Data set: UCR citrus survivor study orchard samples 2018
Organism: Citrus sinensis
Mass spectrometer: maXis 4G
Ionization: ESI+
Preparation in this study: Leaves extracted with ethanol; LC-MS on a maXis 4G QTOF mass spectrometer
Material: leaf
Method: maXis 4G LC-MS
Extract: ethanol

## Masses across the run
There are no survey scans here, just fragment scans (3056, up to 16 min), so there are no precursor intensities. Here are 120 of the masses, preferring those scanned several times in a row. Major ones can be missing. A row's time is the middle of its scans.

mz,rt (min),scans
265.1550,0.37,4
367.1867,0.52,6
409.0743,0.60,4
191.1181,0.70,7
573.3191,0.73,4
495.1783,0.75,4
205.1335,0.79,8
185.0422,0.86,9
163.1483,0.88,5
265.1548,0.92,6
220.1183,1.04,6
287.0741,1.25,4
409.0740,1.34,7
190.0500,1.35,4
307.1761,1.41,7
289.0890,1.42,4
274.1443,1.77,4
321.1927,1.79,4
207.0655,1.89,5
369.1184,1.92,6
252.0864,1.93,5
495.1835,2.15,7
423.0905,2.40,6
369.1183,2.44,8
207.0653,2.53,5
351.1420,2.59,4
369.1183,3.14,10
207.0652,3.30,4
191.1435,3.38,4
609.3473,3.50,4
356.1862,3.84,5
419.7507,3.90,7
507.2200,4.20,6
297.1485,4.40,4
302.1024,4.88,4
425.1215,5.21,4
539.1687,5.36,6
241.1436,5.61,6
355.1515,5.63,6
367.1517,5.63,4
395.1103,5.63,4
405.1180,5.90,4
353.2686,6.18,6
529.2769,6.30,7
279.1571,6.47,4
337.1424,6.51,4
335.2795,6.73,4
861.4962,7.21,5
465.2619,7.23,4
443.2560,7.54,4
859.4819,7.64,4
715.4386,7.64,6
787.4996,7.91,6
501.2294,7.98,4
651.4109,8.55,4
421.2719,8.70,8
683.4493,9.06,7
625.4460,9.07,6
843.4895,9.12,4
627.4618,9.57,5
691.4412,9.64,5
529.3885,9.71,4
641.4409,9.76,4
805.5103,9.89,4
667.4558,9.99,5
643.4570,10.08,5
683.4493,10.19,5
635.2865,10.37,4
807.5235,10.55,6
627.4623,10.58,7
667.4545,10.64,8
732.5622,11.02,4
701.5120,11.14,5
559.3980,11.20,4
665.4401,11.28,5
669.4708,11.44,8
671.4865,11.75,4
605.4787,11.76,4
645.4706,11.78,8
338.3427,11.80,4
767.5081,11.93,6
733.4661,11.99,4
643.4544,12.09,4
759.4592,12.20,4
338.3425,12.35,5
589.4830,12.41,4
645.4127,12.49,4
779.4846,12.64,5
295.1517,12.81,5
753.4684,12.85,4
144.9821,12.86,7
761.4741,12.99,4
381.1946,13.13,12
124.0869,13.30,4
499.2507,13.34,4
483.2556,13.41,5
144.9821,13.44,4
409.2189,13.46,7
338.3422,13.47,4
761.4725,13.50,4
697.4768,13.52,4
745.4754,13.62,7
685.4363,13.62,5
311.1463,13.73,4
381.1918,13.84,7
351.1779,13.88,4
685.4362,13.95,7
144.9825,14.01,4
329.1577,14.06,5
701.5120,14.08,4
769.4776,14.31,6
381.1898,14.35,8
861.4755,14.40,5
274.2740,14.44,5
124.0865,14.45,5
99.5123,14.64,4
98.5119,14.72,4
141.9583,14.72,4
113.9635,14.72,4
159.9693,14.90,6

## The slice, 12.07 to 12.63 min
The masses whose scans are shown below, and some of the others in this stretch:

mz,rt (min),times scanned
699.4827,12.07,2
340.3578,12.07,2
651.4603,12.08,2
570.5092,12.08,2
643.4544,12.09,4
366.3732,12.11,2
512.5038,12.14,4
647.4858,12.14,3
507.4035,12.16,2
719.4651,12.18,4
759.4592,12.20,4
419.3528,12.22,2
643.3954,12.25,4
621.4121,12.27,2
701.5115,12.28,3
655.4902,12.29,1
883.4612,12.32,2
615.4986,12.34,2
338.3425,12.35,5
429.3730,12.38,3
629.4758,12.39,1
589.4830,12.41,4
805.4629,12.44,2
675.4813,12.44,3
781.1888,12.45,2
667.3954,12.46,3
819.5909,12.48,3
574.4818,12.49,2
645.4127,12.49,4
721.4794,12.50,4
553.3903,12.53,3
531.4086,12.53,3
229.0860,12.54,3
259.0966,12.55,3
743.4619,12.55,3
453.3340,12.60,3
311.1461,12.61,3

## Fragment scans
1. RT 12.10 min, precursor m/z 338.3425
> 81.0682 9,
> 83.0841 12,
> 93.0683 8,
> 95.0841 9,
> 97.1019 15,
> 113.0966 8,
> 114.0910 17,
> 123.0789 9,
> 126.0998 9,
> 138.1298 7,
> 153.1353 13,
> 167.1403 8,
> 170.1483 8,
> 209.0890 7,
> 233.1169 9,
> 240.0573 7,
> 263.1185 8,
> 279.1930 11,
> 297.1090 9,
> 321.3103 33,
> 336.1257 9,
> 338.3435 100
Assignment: Ion formula probably C22H44NO+.

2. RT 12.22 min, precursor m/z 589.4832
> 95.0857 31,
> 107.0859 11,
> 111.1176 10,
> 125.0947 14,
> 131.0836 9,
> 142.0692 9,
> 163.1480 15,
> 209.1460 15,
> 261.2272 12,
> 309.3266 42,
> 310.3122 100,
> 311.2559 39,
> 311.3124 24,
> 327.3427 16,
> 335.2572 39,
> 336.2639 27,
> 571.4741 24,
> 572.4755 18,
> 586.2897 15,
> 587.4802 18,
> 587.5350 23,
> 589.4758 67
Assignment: Losses from the precursor: H2O to 571.4741. Low-mass fragments fit 163.1480 C12H19+, 111.1176 C8H15+, 107.0859 C8H11+, 95.0857 C7H11+.

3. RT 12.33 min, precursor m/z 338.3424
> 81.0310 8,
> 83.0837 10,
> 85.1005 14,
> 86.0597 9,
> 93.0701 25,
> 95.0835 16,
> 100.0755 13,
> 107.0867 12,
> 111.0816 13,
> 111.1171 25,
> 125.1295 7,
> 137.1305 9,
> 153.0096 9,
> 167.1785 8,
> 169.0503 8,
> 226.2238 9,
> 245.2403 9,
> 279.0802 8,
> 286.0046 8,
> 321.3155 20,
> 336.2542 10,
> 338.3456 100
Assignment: Losses from the precursor: NH3 to 321.3155. Ranked ion formulas (unconfirmed): C22H44NO+, score 0.70. If right, neutral C22H43NO, [M+H]+. Assuming C22H44NO+: assigned ions: 321.3155 C22H41O+, 167.1785 C12H23+, 111.1171 C8H15+, 100.0755 C5H10NO+, 93.0701 C7H9+, 86.0597 C4H8NO+, 85.1005 C6H13+.

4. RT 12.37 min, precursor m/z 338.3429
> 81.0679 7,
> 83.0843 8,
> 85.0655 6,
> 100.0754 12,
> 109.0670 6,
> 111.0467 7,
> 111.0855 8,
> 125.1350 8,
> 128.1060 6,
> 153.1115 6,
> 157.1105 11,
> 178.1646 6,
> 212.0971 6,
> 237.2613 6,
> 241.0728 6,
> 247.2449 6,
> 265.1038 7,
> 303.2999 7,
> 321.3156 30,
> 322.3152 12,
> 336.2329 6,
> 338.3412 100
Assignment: Ion formula probably C22H44NO+.

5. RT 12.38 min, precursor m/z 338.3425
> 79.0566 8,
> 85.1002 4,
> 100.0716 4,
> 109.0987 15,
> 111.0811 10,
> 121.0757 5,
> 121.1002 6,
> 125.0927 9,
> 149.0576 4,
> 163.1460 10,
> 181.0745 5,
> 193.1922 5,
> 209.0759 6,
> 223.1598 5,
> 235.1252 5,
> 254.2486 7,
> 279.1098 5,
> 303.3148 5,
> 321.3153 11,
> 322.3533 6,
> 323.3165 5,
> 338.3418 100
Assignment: Ion formula probably C22H44NO+.

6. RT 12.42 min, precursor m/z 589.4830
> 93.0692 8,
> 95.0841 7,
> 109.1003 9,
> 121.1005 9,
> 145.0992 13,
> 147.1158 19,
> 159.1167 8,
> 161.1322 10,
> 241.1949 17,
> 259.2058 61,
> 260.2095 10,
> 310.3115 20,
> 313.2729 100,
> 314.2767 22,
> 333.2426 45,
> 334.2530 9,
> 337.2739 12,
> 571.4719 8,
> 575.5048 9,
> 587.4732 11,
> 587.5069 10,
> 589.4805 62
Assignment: Ion C37H65O5+, likely [M+H]+ of C37H64O5; structure open. Confidence 0.94. Likely class: Glycerolipids.
Peak formulas, by exact mass: 589.4805 C37H65O5+ precursor; 571.4719 C37H63O4+ (H2O lost); 337.2739 C21H37O3+; 333.2426 C21H33O3+; 313.2729 C19H37O3+; 259.2058 C18H27O+; 241.1949 C18H25+; 161.1322 C12H17+; 159.1167 C12H15+; 121.1005 C9H13+; 109.1003 C8H13+; 93.0692 C7H9+

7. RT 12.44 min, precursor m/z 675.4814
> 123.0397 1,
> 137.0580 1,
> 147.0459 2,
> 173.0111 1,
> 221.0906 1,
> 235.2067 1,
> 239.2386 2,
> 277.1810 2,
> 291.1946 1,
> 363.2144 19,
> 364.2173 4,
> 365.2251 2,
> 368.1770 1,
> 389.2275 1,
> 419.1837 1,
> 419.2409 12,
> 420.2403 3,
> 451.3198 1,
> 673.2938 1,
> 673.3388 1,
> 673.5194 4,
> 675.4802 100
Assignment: Ion C38H68NaO8+, likely [M+Na]+ of C38H68O8; structure open. Confidence 0.83.
Peak formulas, by exact mass: 675.4802 C38H68NaO8+ precursor; 419.2409 C22H36NaO6+; 389.2275 C21H34NaO5+; 277.1810 C17H25O3+; 235.2067 C16H27O+; 137.0580 C6H10NaO2+

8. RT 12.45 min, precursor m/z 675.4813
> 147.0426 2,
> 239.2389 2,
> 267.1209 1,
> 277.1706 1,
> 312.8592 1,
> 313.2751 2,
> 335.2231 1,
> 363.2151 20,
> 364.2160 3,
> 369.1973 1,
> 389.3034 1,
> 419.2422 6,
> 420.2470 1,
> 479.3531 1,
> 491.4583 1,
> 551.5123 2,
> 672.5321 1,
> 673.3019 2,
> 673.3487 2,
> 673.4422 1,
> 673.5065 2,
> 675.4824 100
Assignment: Ion formula probably C38H68NaO8+. Confidence 0.59.
Possible structures for C38H68O8 [M+Na]+ (probability): CCCCCCCCCCCCCCCC(=O)OCC(OC(=O)CCCCCCCCCCCCCCC)C1OC(=O)C(O)=C1O: 10%; CCCCCCCCCCCCCCCC(=O)OCC(O)C1OC(=O)C(OC(=O)CCCCCCCCCCCCCCC)=C1O: 9%; CCCCCCCCCCCCCCCC(=O)OC1=C(O)C(=O)OC1C(CO)OC(=O)CCCCCCCCCCCCCCC: 4%; none of these: 77%
Peak formulas, by exact mass: 675.4824 C38H68NaO8+ precursor; 419.2422 C22H36NaO6+; 335.2231 C20H31O4+; 313.2751 C19H37O3+; 267.1209 C12H20NaO5+; 147.0426 C7H8NaO2+

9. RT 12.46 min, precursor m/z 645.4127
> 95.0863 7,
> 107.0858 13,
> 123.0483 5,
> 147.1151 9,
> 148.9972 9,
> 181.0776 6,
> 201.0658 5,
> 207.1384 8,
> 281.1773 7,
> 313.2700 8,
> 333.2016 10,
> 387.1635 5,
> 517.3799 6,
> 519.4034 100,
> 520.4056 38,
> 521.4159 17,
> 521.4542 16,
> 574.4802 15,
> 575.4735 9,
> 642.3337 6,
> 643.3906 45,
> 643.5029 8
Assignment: Low-mass fragments fit 107.0858 C8H11+, 95.0863 C7H11+.

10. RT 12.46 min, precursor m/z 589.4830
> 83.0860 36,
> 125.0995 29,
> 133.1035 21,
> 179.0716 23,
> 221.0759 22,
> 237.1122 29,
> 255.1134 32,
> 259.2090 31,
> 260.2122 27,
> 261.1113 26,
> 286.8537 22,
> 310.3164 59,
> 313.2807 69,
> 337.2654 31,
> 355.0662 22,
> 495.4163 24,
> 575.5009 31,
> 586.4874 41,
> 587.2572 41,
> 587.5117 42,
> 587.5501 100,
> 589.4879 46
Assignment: Ion formula probably C37H65O5+. This scan alone may not settle the call. Much of the strong signal is not assigned to this ion.

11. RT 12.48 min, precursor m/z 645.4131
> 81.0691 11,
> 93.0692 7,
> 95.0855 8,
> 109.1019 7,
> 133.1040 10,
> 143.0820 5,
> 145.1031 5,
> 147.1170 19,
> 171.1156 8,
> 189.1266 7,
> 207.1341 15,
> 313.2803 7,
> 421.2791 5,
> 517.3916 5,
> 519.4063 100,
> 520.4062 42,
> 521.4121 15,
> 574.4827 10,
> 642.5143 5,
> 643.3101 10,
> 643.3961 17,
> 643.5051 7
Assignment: Low-mass fragments fit 147.1170 C11H15+, 109.1019 C8H13+, 95.0855 C7H11+, 93.0692 C7H9+, 81.0691 C6H9+.

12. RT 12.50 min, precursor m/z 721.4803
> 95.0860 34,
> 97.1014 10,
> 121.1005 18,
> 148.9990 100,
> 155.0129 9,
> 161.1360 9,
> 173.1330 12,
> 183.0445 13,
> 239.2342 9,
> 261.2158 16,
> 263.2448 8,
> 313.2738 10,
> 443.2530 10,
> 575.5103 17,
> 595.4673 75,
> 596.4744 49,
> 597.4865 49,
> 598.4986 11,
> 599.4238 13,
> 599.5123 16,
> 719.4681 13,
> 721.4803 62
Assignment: Ion C41H70O8P+, likely [M+H]+ of C41H69O8P; structure open. Confidence 0.75. Likely class: Glycerophospholipids.
Possible structures for C41H69O8P [M+H]+ (probability): CCC=CCC=CCC=CCC=CCCCCC(=O)OC(COC(=O)CCCCCCCC=CCC=CCCCCC)COP(=O)(O)OCC: 15%; CCC=CCC=CCC=CCCCCCCCC(=O)OCC(COP(=O)(O)OCC)OC(=O)CCCCCCCC=CCC=CCC=CCC: 14%; CCC=CCC=CCC=CCC=CCCCCCCC(=O)OC(COC(=O)CCCCCCCC=CCC=CCCC)COP(=O)(O)OCC: 12%; CCC=CCC=CCC=CCC=CCC=CCCCCCC(=O)OC(COC(=O)CCCCCCCC=CCCCC)COP(=O)(O)OCC: 11%; CCC=CCC=CCC=CCCCCCCCCCC(=O)OC(COC(=O)CCCCCC=CCC=CCC=CCC)COP(=O)(O)OCC: 8%; none of these: 40%
Peak formulas, by exact mass: 721.4803 C41H70O8P+ precursor; 599.4238 C37H60O4P+; 598.4986 C39H66O4+•; 597.4865 C39H65O4+; 443.2530 C23H40O6P+; 313.2738 C19H37O3+; 183.0445 C12H7O2+; 173.1330 C13H17+; 148.9990 C4H6O4P+; 121.1005 C9H13+; 97.1014 C7H13+; 95.0860 C7H11+

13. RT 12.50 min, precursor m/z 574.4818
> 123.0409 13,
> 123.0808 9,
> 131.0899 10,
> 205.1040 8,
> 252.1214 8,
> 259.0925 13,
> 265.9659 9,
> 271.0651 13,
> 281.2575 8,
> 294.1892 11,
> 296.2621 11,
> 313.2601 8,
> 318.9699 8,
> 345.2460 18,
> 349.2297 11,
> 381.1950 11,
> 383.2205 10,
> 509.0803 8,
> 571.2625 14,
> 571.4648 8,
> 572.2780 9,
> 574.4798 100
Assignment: Ion formula probably C36H64NO4+. This scan alone may not settle the call.

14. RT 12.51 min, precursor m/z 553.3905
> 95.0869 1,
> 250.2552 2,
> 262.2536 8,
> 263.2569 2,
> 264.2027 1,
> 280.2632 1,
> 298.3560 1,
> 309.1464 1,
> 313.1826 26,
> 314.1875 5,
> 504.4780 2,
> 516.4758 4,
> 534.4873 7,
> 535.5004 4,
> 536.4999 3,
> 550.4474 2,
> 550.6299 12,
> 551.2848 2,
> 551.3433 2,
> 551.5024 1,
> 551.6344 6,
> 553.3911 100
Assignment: Ion formula probably C30H58NaO5S+. This scan alone may not settle the call.

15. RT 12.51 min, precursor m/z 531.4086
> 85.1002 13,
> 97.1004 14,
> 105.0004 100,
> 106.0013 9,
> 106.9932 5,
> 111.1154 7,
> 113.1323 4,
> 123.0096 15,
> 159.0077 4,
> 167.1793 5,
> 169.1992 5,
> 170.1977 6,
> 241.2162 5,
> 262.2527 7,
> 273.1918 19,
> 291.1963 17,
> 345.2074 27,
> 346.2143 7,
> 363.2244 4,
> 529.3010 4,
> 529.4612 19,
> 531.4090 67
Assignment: Ion C30H59O5S+, likely [M+H]+ of C30H58O5S; structure open. This scan alone may not settle the call. Confidence 0.74.
Possible structures for C30H58O5S [M+H]+ (probability): Didodecyl 3,3'-sulphinylbispropionate, CCCCCCCCCCCCOC(=O)CC[S+]([O-])CCC(=O)OCCCCCCCCCCCC: 19%; CCCCCCCCCCCCOC(=O)CCSCCC(=O)OCCCCCCC(O)CCCCC: 10%; none of these: 71%
Peak formulas, by exact mass: 531.4090 C30H59O5S+ precursor; 345.2074 C18H33O4S+; 291.1963 C18H27O3+; 241.2162 C15H29O2+; 167.1793 C12H23+; 113.1323 C8H17+; 105.0004 C3H5O2S+; 97.1004 C7H13+; 85.1002 C6H13+

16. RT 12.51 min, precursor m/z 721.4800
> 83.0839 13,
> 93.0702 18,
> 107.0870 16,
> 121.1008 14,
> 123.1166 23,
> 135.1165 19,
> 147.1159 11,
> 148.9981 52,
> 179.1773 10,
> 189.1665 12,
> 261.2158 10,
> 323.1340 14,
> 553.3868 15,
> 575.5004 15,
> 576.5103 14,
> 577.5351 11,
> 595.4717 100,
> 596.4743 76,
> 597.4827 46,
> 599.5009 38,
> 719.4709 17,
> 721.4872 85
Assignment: Low-mass fragments fit 147.1159 C11H15+, 135.1165 C10H15+, 123.1166 C9H15+, 121.1008 C9H13+, 93.0702 C7H9+.

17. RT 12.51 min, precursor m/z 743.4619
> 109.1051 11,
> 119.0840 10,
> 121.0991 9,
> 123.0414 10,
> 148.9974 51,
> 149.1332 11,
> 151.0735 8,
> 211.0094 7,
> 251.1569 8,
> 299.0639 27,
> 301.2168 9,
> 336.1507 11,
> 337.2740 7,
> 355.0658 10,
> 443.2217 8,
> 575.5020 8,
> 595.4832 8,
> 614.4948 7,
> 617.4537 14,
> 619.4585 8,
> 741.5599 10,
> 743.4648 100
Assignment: Elutes with scan 12, and together they fit one molecule, C41H69O8P, as [M+H]+ there and [M+Na]+ here. Tentatively CCC=CCC=CCC=CCC=CCCCCC(=O)OC(COC(=O)CCCCCCCC=CCC=CCCCCC)COP(=O)(O)OCC or a related isomer (C41H69O8P, [M+Na]+). This ion alone may not settle the call. Confidence 0.51.
Peak formulas, by exact mass: 743.4648 C41H69NaO8P+ precursor; 443.2217 C22H36O7P+; 337.2740 C21H37O3+; 336.1507 C25H20O+•; 301.2168 C20H29O2+; 299.0639 C11H17NaO6P+; 151.0735 C7H12NaO2+; 149.1332 C11H17+; 148.9974 C2H7NaO4P+; 123.0414 C5H8NaO2+

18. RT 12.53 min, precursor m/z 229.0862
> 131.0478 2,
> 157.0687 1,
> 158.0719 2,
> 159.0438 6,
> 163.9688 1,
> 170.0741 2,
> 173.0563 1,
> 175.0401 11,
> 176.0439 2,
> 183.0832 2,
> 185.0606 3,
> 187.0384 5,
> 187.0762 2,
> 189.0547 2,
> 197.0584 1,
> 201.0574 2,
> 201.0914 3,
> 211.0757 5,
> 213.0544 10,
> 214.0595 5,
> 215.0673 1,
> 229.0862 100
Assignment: Ion C14H13O3+, likely [M+H]+ of C14H12O3; structure open. Confidence 0.95.
Possible structures for C14H12O3 [M+H]+ (probability): Seselin, CC1(C)C=Cc2c(ccc3ccc(=O)oc23)O1: 19%; Xanthyletin, CC1(C)C=Cc2cc3ccc(=O)oc3cc2O1: 11%; none of these: 70%
Peak formulas, by exact mass: 229.0862 C14H13O3+ precursor; 213.0544 C13H9O3+ (CH4 lost); 211.0757 C14H11O2+ (H2O lost); 201.0914 C13H13O2+ (CO lost); 189.0547 C11H9O3+ (C3H4 lost); 187.0762 C12H11O2+ (C2H2O lost); 187.0384 C11H7O3+ (C3H6 lost); 185.0606 C12H9O2+ (C2H4O lost); 159.0438 C10H7O2+ (C4H6O lost); 158.0719 C11H10O+•

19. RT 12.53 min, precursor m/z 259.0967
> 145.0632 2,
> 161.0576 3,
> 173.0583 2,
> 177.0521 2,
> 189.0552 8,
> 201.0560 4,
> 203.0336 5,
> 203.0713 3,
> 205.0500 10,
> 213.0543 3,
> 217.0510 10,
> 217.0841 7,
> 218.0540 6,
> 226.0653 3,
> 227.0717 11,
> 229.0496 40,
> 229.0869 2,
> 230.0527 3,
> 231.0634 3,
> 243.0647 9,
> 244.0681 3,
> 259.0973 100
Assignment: Losses from the precursor: C4H8 to 203.0336. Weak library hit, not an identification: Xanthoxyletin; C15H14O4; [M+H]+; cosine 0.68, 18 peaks.

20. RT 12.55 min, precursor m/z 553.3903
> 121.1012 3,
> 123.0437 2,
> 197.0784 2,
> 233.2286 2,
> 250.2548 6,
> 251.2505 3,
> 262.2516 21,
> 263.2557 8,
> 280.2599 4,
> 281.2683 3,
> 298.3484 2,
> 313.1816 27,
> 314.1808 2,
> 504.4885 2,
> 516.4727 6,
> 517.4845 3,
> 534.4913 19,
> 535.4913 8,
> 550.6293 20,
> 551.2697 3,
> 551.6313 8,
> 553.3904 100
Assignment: Appears at about the same time as scan 15, and together they fit one molecule, C30H58O5S, as [M+H]+ there and [M+Na]+ here. That would make the ion C30H58NaO5S+.

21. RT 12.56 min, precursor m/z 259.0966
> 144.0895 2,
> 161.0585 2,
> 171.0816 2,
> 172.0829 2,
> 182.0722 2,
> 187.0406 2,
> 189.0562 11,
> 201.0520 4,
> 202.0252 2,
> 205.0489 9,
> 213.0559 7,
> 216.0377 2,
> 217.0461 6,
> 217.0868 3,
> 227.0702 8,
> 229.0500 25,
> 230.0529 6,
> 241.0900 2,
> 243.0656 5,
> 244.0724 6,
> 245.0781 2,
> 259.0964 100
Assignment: Losses from the precursor: CH4O to 227.0702, C2H2O to 217.0868.

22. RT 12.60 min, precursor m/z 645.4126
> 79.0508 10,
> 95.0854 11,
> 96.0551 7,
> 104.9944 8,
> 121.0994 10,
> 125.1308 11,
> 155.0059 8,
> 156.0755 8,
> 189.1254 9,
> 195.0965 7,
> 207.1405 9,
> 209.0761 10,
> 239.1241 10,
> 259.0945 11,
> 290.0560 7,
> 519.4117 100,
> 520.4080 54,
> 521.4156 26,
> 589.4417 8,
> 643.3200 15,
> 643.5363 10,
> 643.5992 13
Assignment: Low-mass fragments fit 96.0551 C4H6N3+, 95.0854 C7H11+.

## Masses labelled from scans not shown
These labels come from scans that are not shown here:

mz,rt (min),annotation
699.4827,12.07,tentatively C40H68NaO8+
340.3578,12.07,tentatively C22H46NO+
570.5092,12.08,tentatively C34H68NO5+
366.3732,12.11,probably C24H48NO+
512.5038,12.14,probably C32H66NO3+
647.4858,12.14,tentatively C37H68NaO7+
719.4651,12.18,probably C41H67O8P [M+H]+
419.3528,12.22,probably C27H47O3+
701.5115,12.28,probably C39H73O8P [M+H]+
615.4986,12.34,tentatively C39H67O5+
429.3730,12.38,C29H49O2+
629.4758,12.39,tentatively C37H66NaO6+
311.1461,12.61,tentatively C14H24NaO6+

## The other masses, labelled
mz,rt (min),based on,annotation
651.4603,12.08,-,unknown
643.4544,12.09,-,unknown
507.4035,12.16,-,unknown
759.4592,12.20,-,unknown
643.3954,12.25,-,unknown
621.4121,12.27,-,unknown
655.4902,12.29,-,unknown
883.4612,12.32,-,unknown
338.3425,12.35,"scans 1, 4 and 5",tentatively C22H44NO+
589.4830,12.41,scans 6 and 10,probably C37H64O5 [M+H]+
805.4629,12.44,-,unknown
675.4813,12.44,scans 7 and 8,probably C38H68O8 [M+Na]+
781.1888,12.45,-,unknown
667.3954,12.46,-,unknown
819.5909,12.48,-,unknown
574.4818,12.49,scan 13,tentatively C36H64NO4+
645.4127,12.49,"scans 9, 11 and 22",unknown
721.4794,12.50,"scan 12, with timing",probably [M+H]+ of the molecule that gives 743.4619 (C41H69O8P)
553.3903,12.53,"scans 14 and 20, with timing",probably [M+Na]+ of the molecule that gives 531.4086 (C30H58O5S)
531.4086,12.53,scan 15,probably C30H58O5S [M+H]+
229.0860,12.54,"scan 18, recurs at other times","probably C14H12O3 [M+H]+ (perhaps background, or a peak's tail)"
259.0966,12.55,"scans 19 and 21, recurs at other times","unknown (perhaps background, or a peak's tail)"
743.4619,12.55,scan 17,"tentatively CCC=CCC=CCC=CCC=CCCCCC(=O)OC(COC(=O)CCCCCCCC=CCC=CCCCCC)COP(=O)(O)OCC or an isomer, C41H69O8P [M+Na]+"
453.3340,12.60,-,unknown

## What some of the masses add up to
- At 12.53 min, 2 masses probably come from one molecule, C30H58O5S: 531.4086 [M+H]+ and 553.3903 [M+Na]+.
- At 12.55 min, 2 masses probably come from one molecule, tentatively CCC=CCC=CCC=CCC=CCCCCC(=O)OC(COC(=O)CCCCCCCC=CCC=CCCCCC)COP(=O)(O)OCC or an isomer (C41H69O8P): 743.4619 [M+Na]+ and 721.4794 [M+H]+.